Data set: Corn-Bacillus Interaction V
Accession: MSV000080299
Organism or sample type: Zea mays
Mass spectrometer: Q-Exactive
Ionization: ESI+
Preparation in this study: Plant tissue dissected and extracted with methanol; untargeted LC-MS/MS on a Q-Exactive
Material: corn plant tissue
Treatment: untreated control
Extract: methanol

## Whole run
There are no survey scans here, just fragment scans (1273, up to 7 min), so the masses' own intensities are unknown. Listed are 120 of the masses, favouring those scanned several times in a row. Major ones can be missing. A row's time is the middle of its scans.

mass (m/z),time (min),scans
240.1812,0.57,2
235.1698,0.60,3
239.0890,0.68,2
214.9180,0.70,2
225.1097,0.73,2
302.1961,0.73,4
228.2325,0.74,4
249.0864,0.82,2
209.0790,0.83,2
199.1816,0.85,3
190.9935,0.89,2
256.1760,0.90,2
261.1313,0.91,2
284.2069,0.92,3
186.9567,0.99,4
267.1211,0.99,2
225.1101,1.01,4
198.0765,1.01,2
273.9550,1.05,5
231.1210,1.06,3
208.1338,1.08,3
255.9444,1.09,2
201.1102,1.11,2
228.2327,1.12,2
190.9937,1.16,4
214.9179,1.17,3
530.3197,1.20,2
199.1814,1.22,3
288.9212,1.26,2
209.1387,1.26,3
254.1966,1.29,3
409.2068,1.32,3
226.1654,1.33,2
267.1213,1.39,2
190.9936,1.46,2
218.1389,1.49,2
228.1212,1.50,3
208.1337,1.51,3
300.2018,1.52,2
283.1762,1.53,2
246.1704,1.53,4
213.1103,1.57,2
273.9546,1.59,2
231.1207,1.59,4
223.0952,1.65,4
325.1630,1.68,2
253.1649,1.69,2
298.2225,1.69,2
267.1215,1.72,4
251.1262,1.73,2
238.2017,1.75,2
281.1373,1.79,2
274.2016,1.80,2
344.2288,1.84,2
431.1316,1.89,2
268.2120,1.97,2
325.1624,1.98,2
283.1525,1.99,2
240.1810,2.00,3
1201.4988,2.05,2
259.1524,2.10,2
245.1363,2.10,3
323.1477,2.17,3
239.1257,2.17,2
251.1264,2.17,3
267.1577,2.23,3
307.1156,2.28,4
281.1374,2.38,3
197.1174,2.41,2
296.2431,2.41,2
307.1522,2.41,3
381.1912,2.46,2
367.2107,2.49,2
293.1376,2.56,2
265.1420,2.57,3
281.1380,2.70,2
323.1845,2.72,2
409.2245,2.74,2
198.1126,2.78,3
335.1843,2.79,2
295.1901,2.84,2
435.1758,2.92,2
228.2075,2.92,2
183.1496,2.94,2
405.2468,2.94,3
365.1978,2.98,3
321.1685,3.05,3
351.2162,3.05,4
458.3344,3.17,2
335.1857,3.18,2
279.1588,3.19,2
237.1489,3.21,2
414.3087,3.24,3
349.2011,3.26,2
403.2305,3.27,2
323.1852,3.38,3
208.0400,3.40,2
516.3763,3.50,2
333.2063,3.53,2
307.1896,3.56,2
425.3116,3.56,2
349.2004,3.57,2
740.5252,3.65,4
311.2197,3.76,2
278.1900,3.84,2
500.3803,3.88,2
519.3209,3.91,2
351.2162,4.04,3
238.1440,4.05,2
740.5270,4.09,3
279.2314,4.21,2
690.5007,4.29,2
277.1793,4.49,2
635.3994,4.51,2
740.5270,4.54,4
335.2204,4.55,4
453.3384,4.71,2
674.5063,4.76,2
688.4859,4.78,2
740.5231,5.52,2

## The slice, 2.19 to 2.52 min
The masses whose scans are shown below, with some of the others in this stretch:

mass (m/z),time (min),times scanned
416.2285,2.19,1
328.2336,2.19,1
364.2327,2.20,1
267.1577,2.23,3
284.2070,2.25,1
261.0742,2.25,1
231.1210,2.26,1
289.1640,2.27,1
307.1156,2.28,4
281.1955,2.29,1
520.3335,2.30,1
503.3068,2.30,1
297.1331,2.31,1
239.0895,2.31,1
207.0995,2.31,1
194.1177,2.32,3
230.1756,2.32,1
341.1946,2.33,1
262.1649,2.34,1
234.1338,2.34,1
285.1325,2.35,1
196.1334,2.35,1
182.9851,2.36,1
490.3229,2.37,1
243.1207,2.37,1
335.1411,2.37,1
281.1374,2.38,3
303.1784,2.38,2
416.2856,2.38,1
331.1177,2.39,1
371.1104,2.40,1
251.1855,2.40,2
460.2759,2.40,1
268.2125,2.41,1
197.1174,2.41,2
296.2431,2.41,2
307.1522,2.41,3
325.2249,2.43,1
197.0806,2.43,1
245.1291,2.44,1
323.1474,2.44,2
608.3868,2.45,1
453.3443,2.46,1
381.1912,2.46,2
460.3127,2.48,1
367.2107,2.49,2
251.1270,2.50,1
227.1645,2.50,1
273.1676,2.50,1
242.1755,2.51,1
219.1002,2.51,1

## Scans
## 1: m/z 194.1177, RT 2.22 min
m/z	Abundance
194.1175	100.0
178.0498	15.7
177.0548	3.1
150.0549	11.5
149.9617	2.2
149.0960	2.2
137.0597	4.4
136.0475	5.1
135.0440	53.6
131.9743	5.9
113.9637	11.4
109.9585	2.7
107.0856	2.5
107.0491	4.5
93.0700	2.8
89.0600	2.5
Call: Likely formula C11H15NO2 ([M+H]+, ion C11H16NO2+). (p = 0.71).
Peak assignments:
  m/z 93.0700 C7H9+
  m/z 107.0491 C7H7O+
  m/z 107.0856 C8H11+
  m/z 135.0440 C8H7O2+
  m/z 137.0597 C8H9O2+
  m/z 149.0960 C10H13O+
  m/z 150.0549 C8H8NO2+
  m/z 194.1175 precursor

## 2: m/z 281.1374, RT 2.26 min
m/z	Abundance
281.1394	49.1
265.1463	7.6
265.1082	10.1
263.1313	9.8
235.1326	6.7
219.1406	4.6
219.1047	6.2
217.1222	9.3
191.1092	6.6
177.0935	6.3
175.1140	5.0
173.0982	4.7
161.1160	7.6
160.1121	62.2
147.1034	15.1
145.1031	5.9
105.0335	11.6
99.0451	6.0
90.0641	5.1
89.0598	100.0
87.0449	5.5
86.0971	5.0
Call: Best ion formula, uncertain: C15H21O5+. A better scan would help confirm this. (p = 0.71).
Peak assignments:
  m/z 87.0449 C4H7O2+
  m/z 89.0598 C4H9O2+
  m/z 99.0451 C5H7O2+
  m/z 105.0335 C7H5O+
  m/z 217.1222 C14H17O2+
  m/z 235.1326 C14H19O3+
  m/z 265.1082 C14H17O5+
  m/z 281.1394 precursor
Structure candidates for C15H20O5 [M+H]+, most likely first:
  C=C1C(=O)OC2C1CCC(C)C1(CCC(=O)O1)C2(C)O, p=0.09
  C=C1C(=O)OC2C1CCC(C)C1(O)CCC(=O)OC21C, p=0.05
  C=C1C(=O)OC2C1CC(O)C1(C)OC1CCC1(C)OC21, p=0.04
  not listed, p=0.82

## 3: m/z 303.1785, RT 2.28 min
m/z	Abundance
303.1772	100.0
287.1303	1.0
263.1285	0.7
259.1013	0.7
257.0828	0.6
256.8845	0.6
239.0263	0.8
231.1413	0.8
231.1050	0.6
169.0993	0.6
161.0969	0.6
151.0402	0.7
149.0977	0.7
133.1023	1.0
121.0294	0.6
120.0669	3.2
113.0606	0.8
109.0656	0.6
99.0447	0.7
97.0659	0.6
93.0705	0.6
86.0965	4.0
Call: Fragments with one fitting formula: 133.1023 C10H13+, 113.0606 C6H9O2+, 97.0659 C6H9O+, 93.0705 C7H9+, 86.0965 C5H12N+. Often a marker: 86.0965 (leucine or isoleucine immonium); isomers are possible.

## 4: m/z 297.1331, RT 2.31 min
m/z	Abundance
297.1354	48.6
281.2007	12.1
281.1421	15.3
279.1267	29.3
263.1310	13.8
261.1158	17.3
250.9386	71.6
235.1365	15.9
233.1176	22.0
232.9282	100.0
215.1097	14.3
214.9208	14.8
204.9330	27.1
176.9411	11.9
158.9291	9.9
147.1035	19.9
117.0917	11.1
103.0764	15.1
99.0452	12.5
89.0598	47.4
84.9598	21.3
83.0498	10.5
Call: Losses from the precursor: CH2O2 + H2O to 233.1176. Fragments with one fitting formula: 103.0764 C5H11O2+, 99.0452 C5H7O2+, 89.0598 C4H9O2+. Often a marker: 89.0598 (polyethylene glycol unit); isomers are possible.

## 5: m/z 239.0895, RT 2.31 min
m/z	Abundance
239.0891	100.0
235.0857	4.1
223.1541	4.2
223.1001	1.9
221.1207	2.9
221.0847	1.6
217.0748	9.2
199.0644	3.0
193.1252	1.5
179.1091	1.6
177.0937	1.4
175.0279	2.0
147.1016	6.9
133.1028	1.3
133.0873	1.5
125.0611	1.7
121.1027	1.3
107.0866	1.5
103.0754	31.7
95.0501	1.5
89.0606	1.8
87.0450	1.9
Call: Tentatively Lactone G (AA-DEG), O=C1CCCCC(=O)OCCOCCO1 (C10H16O5, [M+Na]+). Another ion of the same compound would help confirm this. (p = 0.58).
Peak assignments:
  m/z 87.0450 C4H7O2+
  m/z 89.0606 C4H9O2+
  m/z 95.0501 C6H7O+
  m/z 103.0754 C5H11O2+
  m/z 107.0866 C8H11+
  m/z 125.0611 C7H9O2+
  m/z 133.0873 C6H13O3+
  m/z 147.1016 C7H15O3+
  m/z 239.0891 precursor

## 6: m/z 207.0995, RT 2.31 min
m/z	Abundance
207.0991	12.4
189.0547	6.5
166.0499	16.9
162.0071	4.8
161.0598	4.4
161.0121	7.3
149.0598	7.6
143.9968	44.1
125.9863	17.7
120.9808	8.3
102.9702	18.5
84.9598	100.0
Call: Best ion formula, uncertain: C10H16NaO3+. This spectrum alone may not be enough to confirm it. Some main peaks are unassigned, so the spectrum may be mixed.

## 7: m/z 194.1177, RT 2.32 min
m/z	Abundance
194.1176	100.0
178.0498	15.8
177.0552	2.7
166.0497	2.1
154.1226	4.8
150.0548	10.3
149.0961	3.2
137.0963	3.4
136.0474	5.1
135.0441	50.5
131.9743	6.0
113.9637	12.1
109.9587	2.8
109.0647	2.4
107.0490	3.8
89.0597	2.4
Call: Likely formula C11H15NO2 ([M+H]+, ion C11H16NO2+). (p = 0.71).
Peak assignments:
  m/z 107.0490 C7H7O+
  m/z 109.0647 C7H9O+
  m/z 135.0441 C8H7O2+
  m/z 137.0963 C9H13O+
  m/z 149.0961 C10H13O+
  m/z 150.0548 C8H8NO2+
  m/z 194.1176 precursor

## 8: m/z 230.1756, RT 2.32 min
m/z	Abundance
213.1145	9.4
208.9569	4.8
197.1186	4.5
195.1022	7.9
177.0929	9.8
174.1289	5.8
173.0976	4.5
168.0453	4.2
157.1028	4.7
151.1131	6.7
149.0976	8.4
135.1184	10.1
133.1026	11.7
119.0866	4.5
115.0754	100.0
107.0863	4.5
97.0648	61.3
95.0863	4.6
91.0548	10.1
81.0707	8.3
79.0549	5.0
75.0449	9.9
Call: Likely formula C12H20O3 ([M+NH4]+, ion C12H24NO3+). (p = 0.87).
Peak assignments:
  m/z 75.0449 C3H7O2+
  m/z 79.0549 C6H7+
  m/z 81.0707 C6H9+
  m/z 91.0548 C7H7+
  m/z 95.0863 C7H11+
  m/z 97.0648 C6H9O+
  m/z 107.0863 C8H11+
  m/z 115.0754 C6H11O2+
  m/z 119.0866 C9H11+
  m/z 151.1131 C10H15O+

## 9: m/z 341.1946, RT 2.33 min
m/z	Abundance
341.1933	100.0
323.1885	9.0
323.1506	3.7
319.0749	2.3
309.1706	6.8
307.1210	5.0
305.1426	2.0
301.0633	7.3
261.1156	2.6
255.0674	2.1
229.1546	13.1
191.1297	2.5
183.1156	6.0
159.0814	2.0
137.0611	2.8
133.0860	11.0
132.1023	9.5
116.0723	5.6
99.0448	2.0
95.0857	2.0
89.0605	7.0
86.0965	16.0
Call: Fragments with one fitting formula: 95.0857 C7H11+, 89.0605 C4H9O2+, 86.0965 C5H12N+. Often a marker: 89.0605 (polyethylene glycol unit), 86.0965 (leucine or isoleucine immonium); isomers are possible.

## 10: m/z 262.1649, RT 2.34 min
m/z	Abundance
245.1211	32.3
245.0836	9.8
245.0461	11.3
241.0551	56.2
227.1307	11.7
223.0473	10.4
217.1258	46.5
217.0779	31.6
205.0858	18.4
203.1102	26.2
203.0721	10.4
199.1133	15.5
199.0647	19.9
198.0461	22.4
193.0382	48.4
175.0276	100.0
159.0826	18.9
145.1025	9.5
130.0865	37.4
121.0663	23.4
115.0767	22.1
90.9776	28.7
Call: Fragments with one fitting formula: 145.1025 C11H13+, 115.0767 C6H11O2+.

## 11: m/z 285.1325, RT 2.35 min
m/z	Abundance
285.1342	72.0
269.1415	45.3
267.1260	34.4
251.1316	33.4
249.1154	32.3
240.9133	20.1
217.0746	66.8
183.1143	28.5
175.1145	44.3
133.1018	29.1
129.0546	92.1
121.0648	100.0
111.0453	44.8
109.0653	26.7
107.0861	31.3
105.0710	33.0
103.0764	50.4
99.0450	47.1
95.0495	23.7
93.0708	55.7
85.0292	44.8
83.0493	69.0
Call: Fragments with one fitting formula: 133.1018 C10H13+, 111.0453 C6H7O2+, 107.0861 C8H11+, 105.0710 C8H9+, 103.0764 C5H11O2+, 99.0450 C5H7O2+, 93.0708 C7H9+, 85.0292 C4H5O2+.

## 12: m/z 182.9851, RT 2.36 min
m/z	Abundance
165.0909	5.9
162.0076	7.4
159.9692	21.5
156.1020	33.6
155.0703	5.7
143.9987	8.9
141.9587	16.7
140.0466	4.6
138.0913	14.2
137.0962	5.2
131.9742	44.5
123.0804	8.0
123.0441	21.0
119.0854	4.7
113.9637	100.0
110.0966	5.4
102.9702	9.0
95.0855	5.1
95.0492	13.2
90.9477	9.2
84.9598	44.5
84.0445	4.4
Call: Likely inorganic or metal-containing ion. (p = 0.80)

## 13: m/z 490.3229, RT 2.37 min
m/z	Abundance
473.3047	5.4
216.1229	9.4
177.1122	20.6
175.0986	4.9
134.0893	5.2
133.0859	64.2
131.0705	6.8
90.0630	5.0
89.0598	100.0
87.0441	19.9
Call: [M+NH4]+ of C21H44O11, probably COCCOCCOCCOCCOCCOCCOCCOCCOCCOCCO. (p = 0.71). Class: Organooxygen compounds.
Peak assignments:
  m/z 87.0441 C4H7O2+
  m/z 89.0598 C4H9O2+
  m/z 131.0705 C6H11O3+
  m/z 133.0859 C6H13O3+
  m/z 177.1122 C8H17O4+
  m/z 216.1229 C10H18NO4+
Structure candidates for C21H44O11 [M+NH4]+, most likely first:
  COCCOCCOCCOCCOCCOCCOCCOCCOCCOCCO, p=0.71
  not listed, p=0.29

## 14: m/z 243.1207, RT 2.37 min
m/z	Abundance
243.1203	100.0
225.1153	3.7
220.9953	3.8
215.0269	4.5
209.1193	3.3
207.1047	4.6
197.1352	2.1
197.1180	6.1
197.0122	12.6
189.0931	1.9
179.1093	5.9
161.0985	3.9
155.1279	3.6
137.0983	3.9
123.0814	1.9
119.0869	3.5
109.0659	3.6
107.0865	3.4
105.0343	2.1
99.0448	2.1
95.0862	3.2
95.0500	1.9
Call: Fragments with one fitting formula: 107.0865 C8H11+.

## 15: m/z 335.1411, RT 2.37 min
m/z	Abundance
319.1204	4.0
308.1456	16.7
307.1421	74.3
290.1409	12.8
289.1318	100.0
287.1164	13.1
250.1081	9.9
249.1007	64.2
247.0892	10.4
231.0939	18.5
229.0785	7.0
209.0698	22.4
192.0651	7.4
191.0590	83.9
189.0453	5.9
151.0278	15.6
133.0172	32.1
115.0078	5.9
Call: Probably not a sample metabolite as such: calcium adduct ion, CaC17H24N2ONa+. (p = 0.54)

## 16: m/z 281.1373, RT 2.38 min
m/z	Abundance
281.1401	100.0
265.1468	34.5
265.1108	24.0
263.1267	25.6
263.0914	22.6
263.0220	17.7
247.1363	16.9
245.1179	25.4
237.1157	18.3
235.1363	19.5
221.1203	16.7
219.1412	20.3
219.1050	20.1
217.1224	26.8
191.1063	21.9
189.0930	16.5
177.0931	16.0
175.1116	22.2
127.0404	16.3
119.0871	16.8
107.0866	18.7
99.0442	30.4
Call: Best ion formula, uncertain: C15H21O5+.

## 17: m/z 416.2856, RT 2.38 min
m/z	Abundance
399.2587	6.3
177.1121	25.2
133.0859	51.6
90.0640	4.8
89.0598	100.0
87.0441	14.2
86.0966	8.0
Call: Likely formula C18H38O9 ([M+NH4]+, ion C18H42NO9+). (p = 0.81). Class: Organooxygen compounds.
Peak assignments:
  m/z 87.0441 C4H7O2+
  m/z 89.0598 C4H9O2+
  m/z 133.0859 C6H13O3+
  m/z 177.1121 C8H17O4+
  m/z 399.2587 C18H39O9+
Structure candidates for C18H38O9 [M+NH4]+, most likely first:
  3,6,9,12,15,18,21,24-octaoxahexacosan-1-ol, CCOCCOCCOCCOCCOCCOCCOCCOCCO, p=0.41
  not listed, p=0.59

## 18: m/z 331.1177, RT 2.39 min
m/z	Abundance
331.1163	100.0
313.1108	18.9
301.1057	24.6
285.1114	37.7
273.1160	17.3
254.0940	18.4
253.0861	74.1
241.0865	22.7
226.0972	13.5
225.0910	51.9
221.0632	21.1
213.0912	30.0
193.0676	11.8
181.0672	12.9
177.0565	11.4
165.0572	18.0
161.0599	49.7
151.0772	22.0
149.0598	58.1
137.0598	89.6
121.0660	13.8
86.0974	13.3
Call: Losses from the precursor: CH2O to 301.1057, CH2O2 to 285.1114. Fragments with one fitting formula: 121.0660 C8H9O+, 86.0974 C5H12N+.

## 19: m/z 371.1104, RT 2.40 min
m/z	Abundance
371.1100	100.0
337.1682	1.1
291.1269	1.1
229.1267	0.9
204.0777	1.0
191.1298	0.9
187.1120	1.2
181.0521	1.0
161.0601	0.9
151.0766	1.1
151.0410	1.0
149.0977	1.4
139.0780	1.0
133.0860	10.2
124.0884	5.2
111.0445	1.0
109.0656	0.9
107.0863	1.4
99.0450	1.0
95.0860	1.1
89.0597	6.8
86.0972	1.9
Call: Fragments with one fitting formula: 109.0656 C7H9O+, 107.0863 C8H11+, 99.0450 C5H7O2+, 95.0860 C7H11+, 89.0597 C4H9O2+, 86.0972 C5H12N+. Often a marker: 89.0597 (polyethylene glycol unit), 86.0972 (leucine or isoleucine immonium); isomers are possible.

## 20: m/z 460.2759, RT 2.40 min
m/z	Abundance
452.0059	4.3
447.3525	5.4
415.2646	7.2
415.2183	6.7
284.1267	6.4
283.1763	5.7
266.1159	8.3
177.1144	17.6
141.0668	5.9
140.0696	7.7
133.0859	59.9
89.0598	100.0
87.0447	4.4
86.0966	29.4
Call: The ion is C19H42NO11+. (p = 0.95). Class: Carboxylic acids and derivatives. A better scan would help confirm this.
Peak assignments:
  m/z 87.0447 C4H7O2+
  m/z 89.0598 C4H9O2+
  m/z 133.0859 C6H13O3+
  m/z 283.1763 C12H27O7+
  m/z 415.2183 C17H35O11+

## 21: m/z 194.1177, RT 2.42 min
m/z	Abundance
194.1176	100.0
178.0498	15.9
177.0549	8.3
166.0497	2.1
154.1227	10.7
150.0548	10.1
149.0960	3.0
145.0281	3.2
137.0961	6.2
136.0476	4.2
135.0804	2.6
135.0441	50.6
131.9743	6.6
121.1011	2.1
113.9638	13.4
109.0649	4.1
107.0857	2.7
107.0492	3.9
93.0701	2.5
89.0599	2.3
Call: Likely formula C11H15NO2 ([M+H]+, ion C11H16NO2+). (p = 0.70).
Peak assignments:
  m/z 93.0701 C7H9+
  m/z 107.0492 C7H7O+
  m/z 107.0857 C8H11+
  m/z 109.0649 C7H9O+
  m/z 121.1011 C9H13+
  m/z 135.0441 C8H7O2+
  m/z 135.0804 C9H11O+
  m/z 137.0961 C9H13O+
  m/z 149.0960 C10H13O+
  m/z 150.0548 C8H8NO2+
  m/z 194.1176 precursor

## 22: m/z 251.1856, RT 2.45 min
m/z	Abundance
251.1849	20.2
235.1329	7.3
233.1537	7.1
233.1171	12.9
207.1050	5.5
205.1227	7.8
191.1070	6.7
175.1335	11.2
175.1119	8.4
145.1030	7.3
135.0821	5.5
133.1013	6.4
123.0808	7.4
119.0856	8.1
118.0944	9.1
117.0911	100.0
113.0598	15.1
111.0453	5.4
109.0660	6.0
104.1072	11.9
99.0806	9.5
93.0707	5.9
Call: Likely formula C12H26O5 ([M+H]+, ion C12H27O5+). (p = 0.94). Class: Organooxygen compounds.
Peak assignments:
  m/z 93.0707 C7H9+
  m/z 99.0806 C6H11O+
  m/z 109.0660 C7H9O+
  m/z 111.0453 C6H7O2+
  m/z 113.0598 C6H9O2+
  m/z 117.0911 C6H13O2+
  m/z 119.0856 C9H11+
  m/z 123.0808 C8H11O+
  m/z 133.1013 C10H13+
  m/z 175.1335 C9H19O3+
  m/z 251.1849 precursor
Structure candidates for C12H26O5 [M+H]+, most likely first:
  Tetrapropylene glycol, CC(O)COC(C)COC(C)COC(C)CO, p=0.16
  3-[3-[3-(3-hydroxypropoxy)propoxy]propoxy]propan-1-ol, OCCCOCCCOCCCOCCCO, p=0.07
  CC(O)COC(C)COCC(C)OCC(C)O, p=0.06
  CC(O)COCC(C)OC(C)COCC(C)O, p=0.04
  not listed, p=0.67

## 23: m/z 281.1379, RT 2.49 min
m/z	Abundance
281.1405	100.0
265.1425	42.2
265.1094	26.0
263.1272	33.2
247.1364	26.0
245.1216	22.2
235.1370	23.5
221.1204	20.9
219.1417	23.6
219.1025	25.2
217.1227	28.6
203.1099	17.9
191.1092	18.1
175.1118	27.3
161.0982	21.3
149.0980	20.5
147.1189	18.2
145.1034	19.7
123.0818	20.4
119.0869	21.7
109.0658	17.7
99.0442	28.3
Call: Best ion formula, uncertain: C15H21O5+.

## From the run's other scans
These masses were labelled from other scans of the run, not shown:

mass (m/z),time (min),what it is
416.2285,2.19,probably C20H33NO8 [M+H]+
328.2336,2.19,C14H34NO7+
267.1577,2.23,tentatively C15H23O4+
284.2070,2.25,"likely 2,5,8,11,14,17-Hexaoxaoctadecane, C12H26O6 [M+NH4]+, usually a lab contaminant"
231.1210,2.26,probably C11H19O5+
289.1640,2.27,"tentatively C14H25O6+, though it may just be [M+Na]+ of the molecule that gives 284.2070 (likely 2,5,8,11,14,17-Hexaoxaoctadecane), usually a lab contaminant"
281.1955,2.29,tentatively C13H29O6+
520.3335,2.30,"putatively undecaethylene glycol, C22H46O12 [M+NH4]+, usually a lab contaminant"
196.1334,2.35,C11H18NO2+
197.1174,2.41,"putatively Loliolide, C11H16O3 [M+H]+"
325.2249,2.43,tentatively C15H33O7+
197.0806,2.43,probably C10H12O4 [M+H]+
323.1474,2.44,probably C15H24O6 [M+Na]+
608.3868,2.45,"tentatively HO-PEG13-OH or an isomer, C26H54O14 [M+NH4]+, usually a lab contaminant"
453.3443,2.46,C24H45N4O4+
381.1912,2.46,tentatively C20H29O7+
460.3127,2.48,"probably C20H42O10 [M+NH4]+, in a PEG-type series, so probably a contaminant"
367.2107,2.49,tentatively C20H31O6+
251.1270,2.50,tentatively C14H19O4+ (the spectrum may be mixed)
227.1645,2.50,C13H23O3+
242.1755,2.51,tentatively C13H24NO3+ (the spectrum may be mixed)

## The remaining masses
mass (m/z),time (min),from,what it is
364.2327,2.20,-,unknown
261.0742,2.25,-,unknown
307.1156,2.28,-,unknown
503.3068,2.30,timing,"probably [M+H]+ of the molecule that gives 520.3335 (putatively undecaethylene glycol), usually a lab contaminant"
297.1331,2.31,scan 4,unknown
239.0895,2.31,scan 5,"tentatively Lactone G (AA-DEG), C10H16O5 [M+Na]+, usually a lab contaminant"
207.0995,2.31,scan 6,tentatively C10H16NaO3+ (the spectrum may be mixed)
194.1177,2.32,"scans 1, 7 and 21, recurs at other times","probably C11H15NO2 [M+H]+ (perhaps background, or a peak's tail)"
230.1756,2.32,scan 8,probably C12H20O3 [M+NH4]+
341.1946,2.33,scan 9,unknown
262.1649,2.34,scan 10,unknown
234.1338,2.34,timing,"probably [M+NH4]+ of the molecule that gives 239.0895 (tentatively Lactone G (AA-DEG)), usually a lab contaminant"
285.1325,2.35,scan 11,unknown
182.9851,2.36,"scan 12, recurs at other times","probably an inorganic or metal-containing ion (perhaps background, or a peak's tail)"
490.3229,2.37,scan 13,"likely COCCOCCOCCOCCOCCOCCOCCOCCOCCOCCO, C21H44O11 [M+NH4]+, usually a lab contaminant"
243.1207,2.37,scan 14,unknown
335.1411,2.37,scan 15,probably a calcium adduct ion
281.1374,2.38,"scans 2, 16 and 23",tentatively C15H21O5+
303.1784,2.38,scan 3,unknown
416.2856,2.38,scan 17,"probably C18H38O9 [M+NH4]+, in a PEG-type series, so probably a contaminant"
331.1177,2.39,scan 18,unknown
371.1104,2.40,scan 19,unknown
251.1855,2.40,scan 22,probably C12H26O5 [M+H]+
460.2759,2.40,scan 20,probably C19H42NO11+
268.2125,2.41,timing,probably [M+NH4]+ of the molecule that gives 251.1855 (C12H26O5)
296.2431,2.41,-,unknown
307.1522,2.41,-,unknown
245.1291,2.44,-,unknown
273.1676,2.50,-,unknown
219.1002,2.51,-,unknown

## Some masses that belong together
- At 2.30 min, 2 masses probably come from one molecule, putatively undecaethylene glycol (C22H46O12), usually a lab contaminant: 520.3335 [M+NH4]+ and 503.3068 [M+H]+.
- At 2.31 min, 2 masses probably come from one molecule, tentatively Lactone G (AA-DEG) (C10H16O5), usually a lab contaminant: 239.0895 [M+Na]+ and 234.1338 [M+NH4]+.
- At 2.40 min, 2 masses probably come from one molecule, C12H26O5: 251.1855 [M+H]+ and 268.2125 [M+NH4]+.